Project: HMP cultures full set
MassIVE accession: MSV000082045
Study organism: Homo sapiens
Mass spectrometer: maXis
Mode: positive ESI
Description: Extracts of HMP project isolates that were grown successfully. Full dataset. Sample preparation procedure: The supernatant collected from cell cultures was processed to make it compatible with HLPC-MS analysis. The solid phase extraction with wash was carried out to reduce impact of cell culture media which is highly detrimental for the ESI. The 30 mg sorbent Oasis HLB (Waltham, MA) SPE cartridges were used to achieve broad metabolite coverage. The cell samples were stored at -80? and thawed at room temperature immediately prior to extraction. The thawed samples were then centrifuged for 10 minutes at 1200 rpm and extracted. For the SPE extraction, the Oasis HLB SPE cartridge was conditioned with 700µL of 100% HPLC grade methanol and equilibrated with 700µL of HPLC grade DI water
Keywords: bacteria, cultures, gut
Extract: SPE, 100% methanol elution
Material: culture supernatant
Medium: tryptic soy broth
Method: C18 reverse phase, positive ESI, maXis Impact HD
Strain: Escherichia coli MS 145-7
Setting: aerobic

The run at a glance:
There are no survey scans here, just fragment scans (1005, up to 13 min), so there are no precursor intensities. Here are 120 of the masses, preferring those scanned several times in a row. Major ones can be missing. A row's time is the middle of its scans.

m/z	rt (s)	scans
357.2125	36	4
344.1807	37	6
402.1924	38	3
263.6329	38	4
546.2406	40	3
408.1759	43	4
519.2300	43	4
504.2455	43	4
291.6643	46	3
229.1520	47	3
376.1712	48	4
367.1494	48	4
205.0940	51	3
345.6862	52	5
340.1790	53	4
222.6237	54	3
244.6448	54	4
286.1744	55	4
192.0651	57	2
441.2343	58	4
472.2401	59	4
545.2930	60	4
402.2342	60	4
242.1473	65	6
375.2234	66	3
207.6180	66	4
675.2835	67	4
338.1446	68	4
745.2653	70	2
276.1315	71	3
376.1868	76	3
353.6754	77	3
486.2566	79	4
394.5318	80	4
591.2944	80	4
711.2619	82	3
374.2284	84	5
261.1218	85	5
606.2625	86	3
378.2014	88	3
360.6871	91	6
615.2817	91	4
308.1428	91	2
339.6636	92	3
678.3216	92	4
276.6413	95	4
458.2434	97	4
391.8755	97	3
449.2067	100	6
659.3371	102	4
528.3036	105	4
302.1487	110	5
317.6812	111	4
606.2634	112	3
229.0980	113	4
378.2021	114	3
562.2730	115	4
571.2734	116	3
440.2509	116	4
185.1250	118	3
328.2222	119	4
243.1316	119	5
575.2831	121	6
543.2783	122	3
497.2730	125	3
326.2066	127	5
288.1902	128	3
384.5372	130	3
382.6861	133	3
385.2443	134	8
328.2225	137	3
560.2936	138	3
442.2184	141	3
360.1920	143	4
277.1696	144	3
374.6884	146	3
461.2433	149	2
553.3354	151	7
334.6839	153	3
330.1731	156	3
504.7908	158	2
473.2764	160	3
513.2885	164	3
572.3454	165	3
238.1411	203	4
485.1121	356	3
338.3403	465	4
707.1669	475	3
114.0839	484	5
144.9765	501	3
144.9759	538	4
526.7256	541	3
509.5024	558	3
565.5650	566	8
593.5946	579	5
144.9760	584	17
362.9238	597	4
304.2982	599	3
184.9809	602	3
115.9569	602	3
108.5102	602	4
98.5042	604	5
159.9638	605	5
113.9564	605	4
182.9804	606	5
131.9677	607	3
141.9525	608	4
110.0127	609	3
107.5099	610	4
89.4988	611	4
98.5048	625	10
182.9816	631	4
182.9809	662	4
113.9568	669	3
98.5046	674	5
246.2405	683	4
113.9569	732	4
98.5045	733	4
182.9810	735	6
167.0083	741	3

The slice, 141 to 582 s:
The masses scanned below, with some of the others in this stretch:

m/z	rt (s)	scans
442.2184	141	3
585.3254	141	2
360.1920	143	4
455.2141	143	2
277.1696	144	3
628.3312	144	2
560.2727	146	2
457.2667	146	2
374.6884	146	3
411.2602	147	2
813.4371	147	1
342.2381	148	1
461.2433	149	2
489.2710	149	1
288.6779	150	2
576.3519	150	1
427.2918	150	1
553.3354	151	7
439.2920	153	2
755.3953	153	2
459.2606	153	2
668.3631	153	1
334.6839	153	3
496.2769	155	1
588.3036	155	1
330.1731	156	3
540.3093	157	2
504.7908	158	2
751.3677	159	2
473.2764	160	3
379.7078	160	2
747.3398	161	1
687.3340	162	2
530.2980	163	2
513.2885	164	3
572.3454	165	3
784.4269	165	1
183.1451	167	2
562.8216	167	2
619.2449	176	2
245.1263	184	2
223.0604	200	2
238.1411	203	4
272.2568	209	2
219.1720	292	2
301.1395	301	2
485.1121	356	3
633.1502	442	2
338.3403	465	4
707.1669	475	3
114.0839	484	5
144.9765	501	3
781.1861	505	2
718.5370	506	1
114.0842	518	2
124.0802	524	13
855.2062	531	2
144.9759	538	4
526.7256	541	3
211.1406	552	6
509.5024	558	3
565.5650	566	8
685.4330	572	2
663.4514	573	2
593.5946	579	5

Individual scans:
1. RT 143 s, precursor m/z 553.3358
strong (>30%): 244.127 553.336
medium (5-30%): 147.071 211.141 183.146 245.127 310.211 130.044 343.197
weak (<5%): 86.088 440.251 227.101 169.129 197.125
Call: [M+H]+ of C26H44N6O7; a weak lead is CC(C)CC(N)C(=O)N1CCCC1C(=O)NC(C(=O)N1CCCC1C(=O)NC(CCC(N)=O)C(=O)O)C(C)C or something close to it.

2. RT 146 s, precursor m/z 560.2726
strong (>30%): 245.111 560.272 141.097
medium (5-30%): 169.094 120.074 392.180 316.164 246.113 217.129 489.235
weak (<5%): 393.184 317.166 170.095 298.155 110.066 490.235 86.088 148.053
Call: Likely CC(N)C(=O)N1CCCC1C(=O)NC(Cc1ccccc1)C(=O)N1CCCC1C(=O)NC(CCC(=O)O)C(=O)O or a close isomer (C27H37N5O8, [M+H]+). Likely class: Polypeptides.

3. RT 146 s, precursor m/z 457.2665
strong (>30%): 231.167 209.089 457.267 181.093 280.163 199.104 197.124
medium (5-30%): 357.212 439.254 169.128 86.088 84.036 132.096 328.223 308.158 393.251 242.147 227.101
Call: Likely formula C21H36N4O7 ([M+H]+, ion C21H37N4O7+).
Possible structures for C21H36N4O7 [M+H]+ (probability): CC(C)CC(NC(=O)C(NC(=O)C1CCCN1C(=O)C(N)CCC(=O)O)C(C)C)C(=O)O (in silico): 0.06; CCC(C)C(NC(=O)C(NC(=O)C1CCCN1C(=O)C(N)CCC(=O)O)C(C)C)C(=O)O (in silico): 0.05; not listed: 0.89

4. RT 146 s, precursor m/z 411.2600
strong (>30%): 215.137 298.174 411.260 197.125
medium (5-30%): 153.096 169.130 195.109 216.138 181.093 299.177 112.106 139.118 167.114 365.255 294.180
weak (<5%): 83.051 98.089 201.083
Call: Likely formula C20H34N4O5 ([M+H]+, ion C20H35N4O5+). Much of the strong signal is not assigned to this ion.

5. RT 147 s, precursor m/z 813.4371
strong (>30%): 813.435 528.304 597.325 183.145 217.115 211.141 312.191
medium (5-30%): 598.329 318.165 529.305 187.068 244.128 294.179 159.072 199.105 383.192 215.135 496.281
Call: Assigned product ions: 294.179 C15H24N3O3+, 244.128 C10H18N3O4+. Likely formula C36H60N8O13 ([M+H]+, ion C36H61N8O13+).

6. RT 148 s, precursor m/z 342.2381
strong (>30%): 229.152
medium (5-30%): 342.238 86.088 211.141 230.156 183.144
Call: Composition C17H32N3O4+; not identified further. A better scan would help confirm this. Much of the strong signal is not assigned to this ion.

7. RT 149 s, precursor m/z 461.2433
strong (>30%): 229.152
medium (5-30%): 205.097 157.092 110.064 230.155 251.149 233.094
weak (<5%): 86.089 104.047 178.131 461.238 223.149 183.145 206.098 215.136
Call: Assigned ions: 229.152 C11H21N2O3+, 205.097 C11H13N2O2+. Composition C20H37N4O6S+; not identified further. Likely class: Carboxylic acids and derivatives.

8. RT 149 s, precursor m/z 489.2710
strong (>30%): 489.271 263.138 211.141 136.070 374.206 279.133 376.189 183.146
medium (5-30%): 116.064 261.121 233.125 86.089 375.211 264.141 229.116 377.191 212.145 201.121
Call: Peaks explained: 263.138 C14H19N2O3+, 211.141 C6H19N4O4+. [M+H]+ of C25H36N4O6; a weak lead is CC(C)CC(N)C(=O)N1CCCC1C(=O)NC(Cc1ccc(O)cc1)C(=O)N1CCCC1C(=O)O or something close to it. Likely class: Polypeptides.
Possible structures for C25H36N4O6 [M+H]+ (probability): CC(C)CC(N)C(=O)N1CCCC1C(=O)NC(Cc1ccc(O)cc1)C(=O)N1CCCC1C(=O)O: 0.12; not listed: 0.88

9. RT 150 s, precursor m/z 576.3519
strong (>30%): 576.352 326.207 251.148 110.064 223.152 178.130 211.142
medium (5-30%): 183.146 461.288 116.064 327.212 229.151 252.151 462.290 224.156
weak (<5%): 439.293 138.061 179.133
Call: Likely formula C28H45N7O6 ([M+H]+, ion C28H46N7O6+). Likely class: Polypeptides.
Possible structures for C28H45N7O6 [M+H]+ (probability): CC(C)CC(NC(=O)C1CCCN1C(=O)C(CC(C)C)NC(=O)C(N)Cc1cnc[nH]1)C(=O)N1CCCC1C(=O)O: 0.13; CCC(C)C(NC(=O)C1CCCN1C(=O)C(NC(=O)C(N)Cc1cnc[nH]1)C(C)CC)C(=O)N1CCCC1C(=O)O (in silico): 0.04; CCC(C)C(NC(=O)C(N)Cc1cnc[nH]1)C(=O)N1CCCC1C(=O)NC(CC(C)C)C(=O)N1CCCC1C(=O)O (in silico): 0.03; not listed: 0.80

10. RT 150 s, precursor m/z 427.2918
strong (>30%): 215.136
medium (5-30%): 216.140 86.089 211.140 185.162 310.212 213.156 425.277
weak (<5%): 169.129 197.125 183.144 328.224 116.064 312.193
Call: Composition C21H39N4O5+; not identified further. A better scan would help confirm this. Much of the strong signal is not assigned to this ion.

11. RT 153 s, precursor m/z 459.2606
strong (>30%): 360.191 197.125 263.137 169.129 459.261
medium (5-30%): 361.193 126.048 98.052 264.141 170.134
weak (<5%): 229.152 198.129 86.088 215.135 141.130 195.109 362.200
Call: Likely formula C24H34N4O5 ([M+H]+, ion C24H35N4O5+). Likely class: Polypeptides.
Possible structures for C24H34N4O5 [M+H]+ (probability): CC(C)C(N)C(=O)N1CCCC1C(=O)N1CCCC1C(=O)NC(Cc1ccccc1)C(=O)O (in silico): 0.23; not listed: 0.77

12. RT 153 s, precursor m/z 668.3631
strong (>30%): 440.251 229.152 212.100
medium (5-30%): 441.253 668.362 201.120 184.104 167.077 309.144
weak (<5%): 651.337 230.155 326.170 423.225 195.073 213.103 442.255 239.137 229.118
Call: Likely formula C30H49N7O10 ([M+H]+, ion C30H50N7O10+). Likely class: Peptidomimetics.

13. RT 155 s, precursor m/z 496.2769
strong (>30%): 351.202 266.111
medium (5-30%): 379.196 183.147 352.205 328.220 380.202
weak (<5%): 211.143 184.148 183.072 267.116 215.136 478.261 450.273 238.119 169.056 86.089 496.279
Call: Assigned ions: 379.196 C18H27N4O5+, 351.202 C17H27N4O4+, 266.111 C12H16N3O4+, 211.143 C11H19N2O2+. Likely formula C23H37N5O7 ([M+H]+, ion C23H38N5O7+). Likely class: Polypeptides.
Possible structures for C23H37N5O7 [M+H]+ (probability): CCC(C)C(NC(=O)C1CCCN1C(=O)CNC(=O)C1CCC(=O)N1)C(=O)NC(C(=O)O)C(C)C (in silico): 0.15; CC(C)CC(NC(=O)C1CCCN1C(=O)CNC(=O)C1CCC(=O)N1)C(=O)NC(C(=O)O)C(C)C (in silico): 0.04; not listed: 0.81

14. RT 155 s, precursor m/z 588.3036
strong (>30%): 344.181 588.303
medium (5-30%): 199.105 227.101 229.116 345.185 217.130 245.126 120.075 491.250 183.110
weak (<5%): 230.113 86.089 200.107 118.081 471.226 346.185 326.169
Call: Fragments: 344.181 C15H26N3O6+, 217.130 C8H17N4O3+, 199.105 C4H15N4O5+. Likely formula C29H41N5O8 ([M+H]+, ion C29H42N5O8+). Likely class: Polypeptides.
Possible structures for C29H41N5O8 [M+H]+ (probability): CC(C)C(NC(=O)C(CCC(=O)O)NC(=O)C1CCCN1C(=O)C(Cc1ccccc1)NC(=O)C1CCCN1)C(=O)O (in silico): 0.18; CC(C)C(NC(=O)C(CCC(=O)O)NC(=O)C1CCCN1C(=O)C1CCCN1C(=O)C(N)Cc1ccccc1)C(=O)O (in silico): 0.03; not listed: 0.79

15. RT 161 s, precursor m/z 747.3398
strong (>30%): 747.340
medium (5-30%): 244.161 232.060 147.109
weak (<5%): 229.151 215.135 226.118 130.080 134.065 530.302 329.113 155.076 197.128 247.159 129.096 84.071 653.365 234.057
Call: Formula only (level 4): C39H45F3N8O2S, [M+H]+.

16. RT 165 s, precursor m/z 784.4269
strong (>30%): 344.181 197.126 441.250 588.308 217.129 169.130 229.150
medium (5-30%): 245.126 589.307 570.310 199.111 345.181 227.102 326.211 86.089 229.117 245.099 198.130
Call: Fragment formulas: 570.310 C26H44N5O9+, 229.117 C10H17N2O4+, 217.129 C8H17N4O3+, 199.111 C14H15O+. Likely formula C39H57N7O10 ([M+H]+, ion C39H58N7O10+). Likely class: Carboxylic acids and derivatives.
Possible structures for C39H57N7O10 [M+H]+ (probability): CC(C)C(NC(=O)C(CCC(=O)O)NC(=O)C1CCCN1C(=O)C(Cc1ccccc1)NC(=O)C1CCCN1C(=O)C(NC(=O)C1CCCN1)C(C)C)C(=O)O (in silico): 0.07; CC(C)C(N)C(=O)N1CCCC1C(=O)N1CCCC1C(=O)NC(Cc1ccccc1)C(=O)N1CCCC1C(=O)NC(CCC(=O)O)C(=O)NC(C(=O)O)C(C)C (in silico): 0.04; not listed: 0.89

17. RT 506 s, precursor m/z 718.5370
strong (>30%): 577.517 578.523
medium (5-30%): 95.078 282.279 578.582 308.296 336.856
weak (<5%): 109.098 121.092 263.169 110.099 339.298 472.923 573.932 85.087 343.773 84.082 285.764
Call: Assigned ions: 577.517 C37H69O4+, 282.279 C18H36NO+. phosphatidylethanolamine; PE 34:1; C39H76NO8P; [M+H]+. Only the total of carbons and double bonds is known.

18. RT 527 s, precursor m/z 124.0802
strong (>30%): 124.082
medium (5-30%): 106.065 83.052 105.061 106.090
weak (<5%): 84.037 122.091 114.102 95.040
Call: No confident match or formula.

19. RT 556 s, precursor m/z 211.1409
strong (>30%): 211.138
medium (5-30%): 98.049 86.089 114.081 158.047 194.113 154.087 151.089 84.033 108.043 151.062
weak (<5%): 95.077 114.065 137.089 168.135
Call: Losses from the precursor: NH3 to 194.113, HNCO to 168.135.

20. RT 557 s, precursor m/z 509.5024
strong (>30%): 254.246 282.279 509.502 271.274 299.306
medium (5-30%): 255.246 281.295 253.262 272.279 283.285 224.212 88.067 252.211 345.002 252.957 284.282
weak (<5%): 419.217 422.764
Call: Likely formula C32H64N2O2 ([M+H]+, ion C32H65N2O2+). Likely class: Fatty Acyls.
Possible structures for C32H64N2O2 [M+H]+ (probability): N-[2-(tetradecanoylamino)ethyl]hexadecanamide, CCCCCCCCCCCCCCCC(=O)NCCNC(=O)CCCCCCCCCCCCC: 0.50; not listed: 0.50

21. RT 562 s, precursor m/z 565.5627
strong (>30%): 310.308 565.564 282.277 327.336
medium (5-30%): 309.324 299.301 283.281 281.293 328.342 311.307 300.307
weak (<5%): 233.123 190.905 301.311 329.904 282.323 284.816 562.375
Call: Likely N-[2-(hexadecanoylamino)ethyl]octadecanamide, CCCCCCCCCCCCCCCCCC(=O)NCCNC(=O)CCCCCCCCCCCCCCC or a close isomer (C36H72N2O2, [M+H]+).

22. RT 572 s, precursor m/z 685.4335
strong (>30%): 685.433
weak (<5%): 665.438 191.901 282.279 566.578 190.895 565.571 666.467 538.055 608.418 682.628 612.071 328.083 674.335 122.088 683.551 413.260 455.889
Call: Composition C42H63NaO4P+; not identified further. Another ion of the same compound would help confirm this.

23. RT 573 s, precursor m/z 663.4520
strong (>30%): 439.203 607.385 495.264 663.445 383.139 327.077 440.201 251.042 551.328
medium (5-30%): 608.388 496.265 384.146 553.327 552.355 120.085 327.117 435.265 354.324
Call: Formula C42H63O4P, ion [M+H]+. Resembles Tris(2,4-di-tert-butylphenyl)phosphate (CC(C)(C)c1ccc(OP(=O)(Oc2ccc(C(C)(C)C)cc2C(C)(C)C)Oc2ccc(C(C)(C)C)cc2C(C)(C)C)c(C(C)(C)C)c1) but not peak for peak; possibly an isomer. Compound class: Organic acids and derivatives / Organic phosphoric acids and derivatives.

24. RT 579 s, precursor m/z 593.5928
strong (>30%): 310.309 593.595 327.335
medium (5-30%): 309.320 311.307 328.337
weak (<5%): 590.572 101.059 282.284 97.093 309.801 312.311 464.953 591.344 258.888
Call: Fragments: 327.335 C20H43N2O+, 311.307 C19H39N2O+, 310.309 C20H40NO+. Likely CCCCCCCCCCCCCCCCCC(=O)NCCNC(=O)CCCCCCCCCCCCCCCCC or a close isomer (C38H76N2O2, [M+H]+). Likely class: Fatty Acyls.

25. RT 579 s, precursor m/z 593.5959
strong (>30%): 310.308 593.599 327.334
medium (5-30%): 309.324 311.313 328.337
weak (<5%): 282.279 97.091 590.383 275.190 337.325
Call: Best ion formula, uncertain: C38H77N2O2+. This spectrum alone may not be enough to confirm it.
Possible structures for C38H76N2O2 [M+H]+ (probability): CCCCCCCCCCCCCCCCCC(=O)NCCNC(=O)CCCCCCCCCCCCCCCCC: 0.45; N-(2-aminoethyl)-N-octadecanoyloctadecanamide, CCCCCCCCCCCCCCCCCC(=O)N(CCN)C(=O)CCCCCCCCCCCCCCCCC: 0.03; not listed: 0.52

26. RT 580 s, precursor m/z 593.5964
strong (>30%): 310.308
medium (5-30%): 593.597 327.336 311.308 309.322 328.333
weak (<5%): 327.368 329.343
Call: Best ion formula, uncertain: C38H77N2O2+. This spectrum alone may not be enough to confirm it.
Possible structures for C38H76N2O2 [M+H]+ (probability): CCCCCCCCCCCCCCCCCC(=O)NCCNC(=O)CCCCCCCCCCCCCCCCC: 0.39; not listed: 0.61

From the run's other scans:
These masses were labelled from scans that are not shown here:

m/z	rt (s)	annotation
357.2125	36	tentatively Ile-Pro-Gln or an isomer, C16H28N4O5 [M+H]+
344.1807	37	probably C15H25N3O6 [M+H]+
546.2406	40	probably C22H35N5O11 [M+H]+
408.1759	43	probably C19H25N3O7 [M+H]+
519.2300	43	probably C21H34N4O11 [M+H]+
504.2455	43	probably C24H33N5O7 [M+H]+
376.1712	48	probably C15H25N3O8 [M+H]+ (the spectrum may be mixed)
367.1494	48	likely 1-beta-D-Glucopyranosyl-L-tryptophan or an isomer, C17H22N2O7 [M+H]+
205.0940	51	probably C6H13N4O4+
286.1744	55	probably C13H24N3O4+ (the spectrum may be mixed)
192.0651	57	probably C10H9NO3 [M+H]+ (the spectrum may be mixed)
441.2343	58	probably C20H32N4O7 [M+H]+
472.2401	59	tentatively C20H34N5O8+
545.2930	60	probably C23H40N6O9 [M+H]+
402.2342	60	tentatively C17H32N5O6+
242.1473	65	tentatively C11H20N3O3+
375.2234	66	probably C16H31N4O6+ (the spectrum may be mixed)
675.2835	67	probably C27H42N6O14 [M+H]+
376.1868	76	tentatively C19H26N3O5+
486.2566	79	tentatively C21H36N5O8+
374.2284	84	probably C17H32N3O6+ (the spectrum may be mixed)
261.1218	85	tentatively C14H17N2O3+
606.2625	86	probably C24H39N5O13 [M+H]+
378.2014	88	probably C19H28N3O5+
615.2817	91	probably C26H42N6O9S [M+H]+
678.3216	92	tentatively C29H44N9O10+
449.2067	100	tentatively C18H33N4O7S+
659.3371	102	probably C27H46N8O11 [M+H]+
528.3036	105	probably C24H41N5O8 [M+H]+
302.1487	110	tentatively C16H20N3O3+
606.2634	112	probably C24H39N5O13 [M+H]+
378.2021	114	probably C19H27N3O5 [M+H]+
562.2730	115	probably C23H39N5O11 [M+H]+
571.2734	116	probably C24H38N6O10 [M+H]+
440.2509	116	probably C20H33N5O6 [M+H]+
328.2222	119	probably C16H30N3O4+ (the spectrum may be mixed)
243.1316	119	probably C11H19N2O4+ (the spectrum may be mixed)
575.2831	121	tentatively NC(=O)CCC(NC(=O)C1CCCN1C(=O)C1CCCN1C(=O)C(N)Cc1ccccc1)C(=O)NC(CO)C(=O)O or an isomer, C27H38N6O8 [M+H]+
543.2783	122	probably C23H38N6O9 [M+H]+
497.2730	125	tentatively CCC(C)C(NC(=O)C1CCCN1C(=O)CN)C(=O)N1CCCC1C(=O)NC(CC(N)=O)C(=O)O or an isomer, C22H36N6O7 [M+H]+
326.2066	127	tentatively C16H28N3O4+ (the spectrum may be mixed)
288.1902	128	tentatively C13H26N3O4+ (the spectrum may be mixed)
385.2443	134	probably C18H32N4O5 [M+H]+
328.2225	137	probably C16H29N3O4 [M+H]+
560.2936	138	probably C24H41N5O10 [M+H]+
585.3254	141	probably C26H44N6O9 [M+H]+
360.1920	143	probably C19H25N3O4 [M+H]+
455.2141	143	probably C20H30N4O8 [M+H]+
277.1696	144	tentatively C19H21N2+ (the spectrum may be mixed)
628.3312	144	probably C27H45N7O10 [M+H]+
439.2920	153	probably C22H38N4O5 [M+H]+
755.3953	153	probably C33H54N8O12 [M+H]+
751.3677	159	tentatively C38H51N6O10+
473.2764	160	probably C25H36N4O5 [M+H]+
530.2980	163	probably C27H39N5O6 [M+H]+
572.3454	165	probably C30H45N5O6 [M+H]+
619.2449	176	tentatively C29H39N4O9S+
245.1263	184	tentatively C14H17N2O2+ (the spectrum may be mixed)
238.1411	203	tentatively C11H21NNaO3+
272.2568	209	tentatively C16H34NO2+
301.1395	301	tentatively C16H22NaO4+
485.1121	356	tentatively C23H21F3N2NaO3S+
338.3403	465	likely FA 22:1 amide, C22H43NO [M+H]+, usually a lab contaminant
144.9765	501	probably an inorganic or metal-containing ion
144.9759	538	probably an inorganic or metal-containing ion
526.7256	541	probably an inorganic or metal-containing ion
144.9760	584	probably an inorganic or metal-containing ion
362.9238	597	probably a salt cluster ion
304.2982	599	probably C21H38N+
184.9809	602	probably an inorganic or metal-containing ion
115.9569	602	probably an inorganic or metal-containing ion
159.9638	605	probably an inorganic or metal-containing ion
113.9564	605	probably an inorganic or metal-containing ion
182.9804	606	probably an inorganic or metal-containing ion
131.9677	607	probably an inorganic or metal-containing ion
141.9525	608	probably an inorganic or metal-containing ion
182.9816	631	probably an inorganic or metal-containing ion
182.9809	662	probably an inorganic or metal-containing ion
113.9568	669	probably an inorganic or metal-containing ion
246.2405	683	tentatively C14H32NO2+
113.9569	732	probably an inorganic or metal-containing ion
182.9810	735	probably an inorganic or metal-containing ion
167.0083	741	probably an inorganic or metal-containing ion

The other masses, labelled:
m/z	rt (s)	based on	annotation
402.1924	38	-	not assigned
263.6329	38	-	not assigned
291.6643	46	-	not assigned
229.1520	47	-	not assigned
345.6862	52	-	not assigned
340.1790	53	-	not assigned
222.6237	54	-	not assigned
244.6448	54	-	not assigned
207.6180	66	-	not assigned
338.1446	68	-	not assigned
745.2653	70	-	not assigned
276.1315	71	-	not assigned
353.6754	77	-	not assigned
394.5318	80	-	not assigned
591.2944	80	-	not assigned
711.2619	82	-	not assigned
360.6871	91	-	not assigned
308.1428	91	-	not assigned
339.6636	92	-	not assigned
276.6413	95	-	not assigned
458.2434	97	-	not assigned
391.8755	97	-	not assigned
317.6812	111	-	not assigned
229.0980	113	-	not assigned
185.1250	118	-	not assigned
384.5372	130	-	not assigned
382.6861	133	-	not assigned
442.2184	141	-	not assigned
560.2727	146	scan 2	likely CC(N)C(=O)N1CCCC1C(=O)NC(Cc1ccccc1)C(=O)N1CCCC1C(=O)NC(CCC(=O)O)C(=O)O or an isomer, C27H37N5O8 [M+H]+
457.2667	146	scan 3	probably C21H36N4O7 [M+H]+
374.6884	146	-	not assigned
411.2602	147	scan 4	probably C20H34N4O5 [M+H]+ (the spectrum may be mixed)
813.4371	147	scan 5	probably C36H60N8O13 [M+H]+
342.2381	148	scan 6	probably C17H32N3O4+ (the spectrum may be mixed)
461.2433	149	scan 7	C20H37N4O6S+
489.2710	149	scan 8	tentatively CC(C)CC(N)C(=O)N1CCCC1C(=O)NC(Cc1ccc(O)cc1)C(=O)N1CCCC1C(=O)O or an isomer, C25H36N4O6 [M+H]+
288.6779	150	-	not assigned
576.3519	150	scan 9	probably C28H45N7O6 [M+H]+
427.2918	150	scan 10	probably C21H39N4O5+ (the spectrum may be mixed)
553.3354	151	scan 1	tentatively CC(C)CC(N)C(=O)N1CCCC1C(=O)NC(C(=O)N1CCCC1C(=O)NC(CCC(N)=O)C(=O)O)C(C)C or an isomer, C26H44N6O7 [M+H]+
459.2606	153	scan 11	probably C24H34N4O5 [M+H]+
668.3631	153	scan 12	probably C30H49N7O10 [M+H]+
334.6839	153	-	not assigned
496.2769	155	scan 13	probably C23H37N5O7 [M+H]+
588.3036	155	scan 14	probably C29H41N5O8 [M+H]+
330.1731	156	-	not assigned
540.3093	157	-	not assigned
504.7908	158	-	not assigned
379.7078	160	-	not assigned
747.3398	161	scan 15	probably C39H45F3N8O2S [M+H]+
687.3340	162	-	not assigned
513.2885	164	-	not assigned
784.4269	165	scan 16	probably C39H57N7O10 [M+H]+
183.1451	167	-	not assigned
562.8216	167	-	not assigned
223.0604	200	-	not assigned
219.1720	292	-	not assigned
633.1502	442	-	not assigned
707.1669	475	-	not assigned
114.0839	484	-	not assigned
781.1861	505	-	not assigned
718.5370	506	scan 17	PE 34:1, C39H76NO8P [M+H]+
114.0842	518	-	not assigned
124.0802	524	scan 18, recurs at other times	not assigned (perhaps background, or a peak's tail)
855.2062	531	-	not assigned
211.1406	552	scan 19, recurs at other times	not assigned (perhaps background, or a peak's tail)
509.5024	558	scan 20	probably C32H64N2O2 [M+H]+
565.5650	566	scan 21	likely N-[2-(hexadecanoylamino)ethyl]octadecanamide or an isomer, C36H72N2O2 [M+H]+, usually a lab contaminant
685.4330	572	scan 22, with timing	probably [M+Na]+ of the molecule that gives 663.4514 (tentatively Tris(2,4-di-tert-butylphenyl)phosphate or an isomer), usually a lab contaminant
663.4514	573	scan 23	tentatively Tris(2,4-di-tert-butylphenyl)phosphate or an isomer, C42H63O4P [M+H]+, usually a lab contaminant
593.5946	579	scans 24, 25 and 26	likely CCCCCCCCCCCCCCCCCC(=O)NCCNC(=O)CCCCCCCCCCCCCCCCC or an isomer, C38H76N2O2 [M+H]+, usually a lab contaminant
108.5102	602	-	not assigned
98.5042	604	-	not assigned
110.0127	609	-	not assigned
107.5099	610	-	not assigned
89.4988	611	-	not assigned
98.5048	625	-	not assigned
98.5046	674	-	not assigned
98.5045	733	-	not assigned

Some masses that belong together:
- At 573 s, 2 masses probably come from one molecule, tentatively Tris(2,4-di-tert-butylphenyl)phosphate or an isomer (C42H63O4P), usually a lab contaminant: 663.4514 [M+H]+ and 685.4330 [M+Na]+.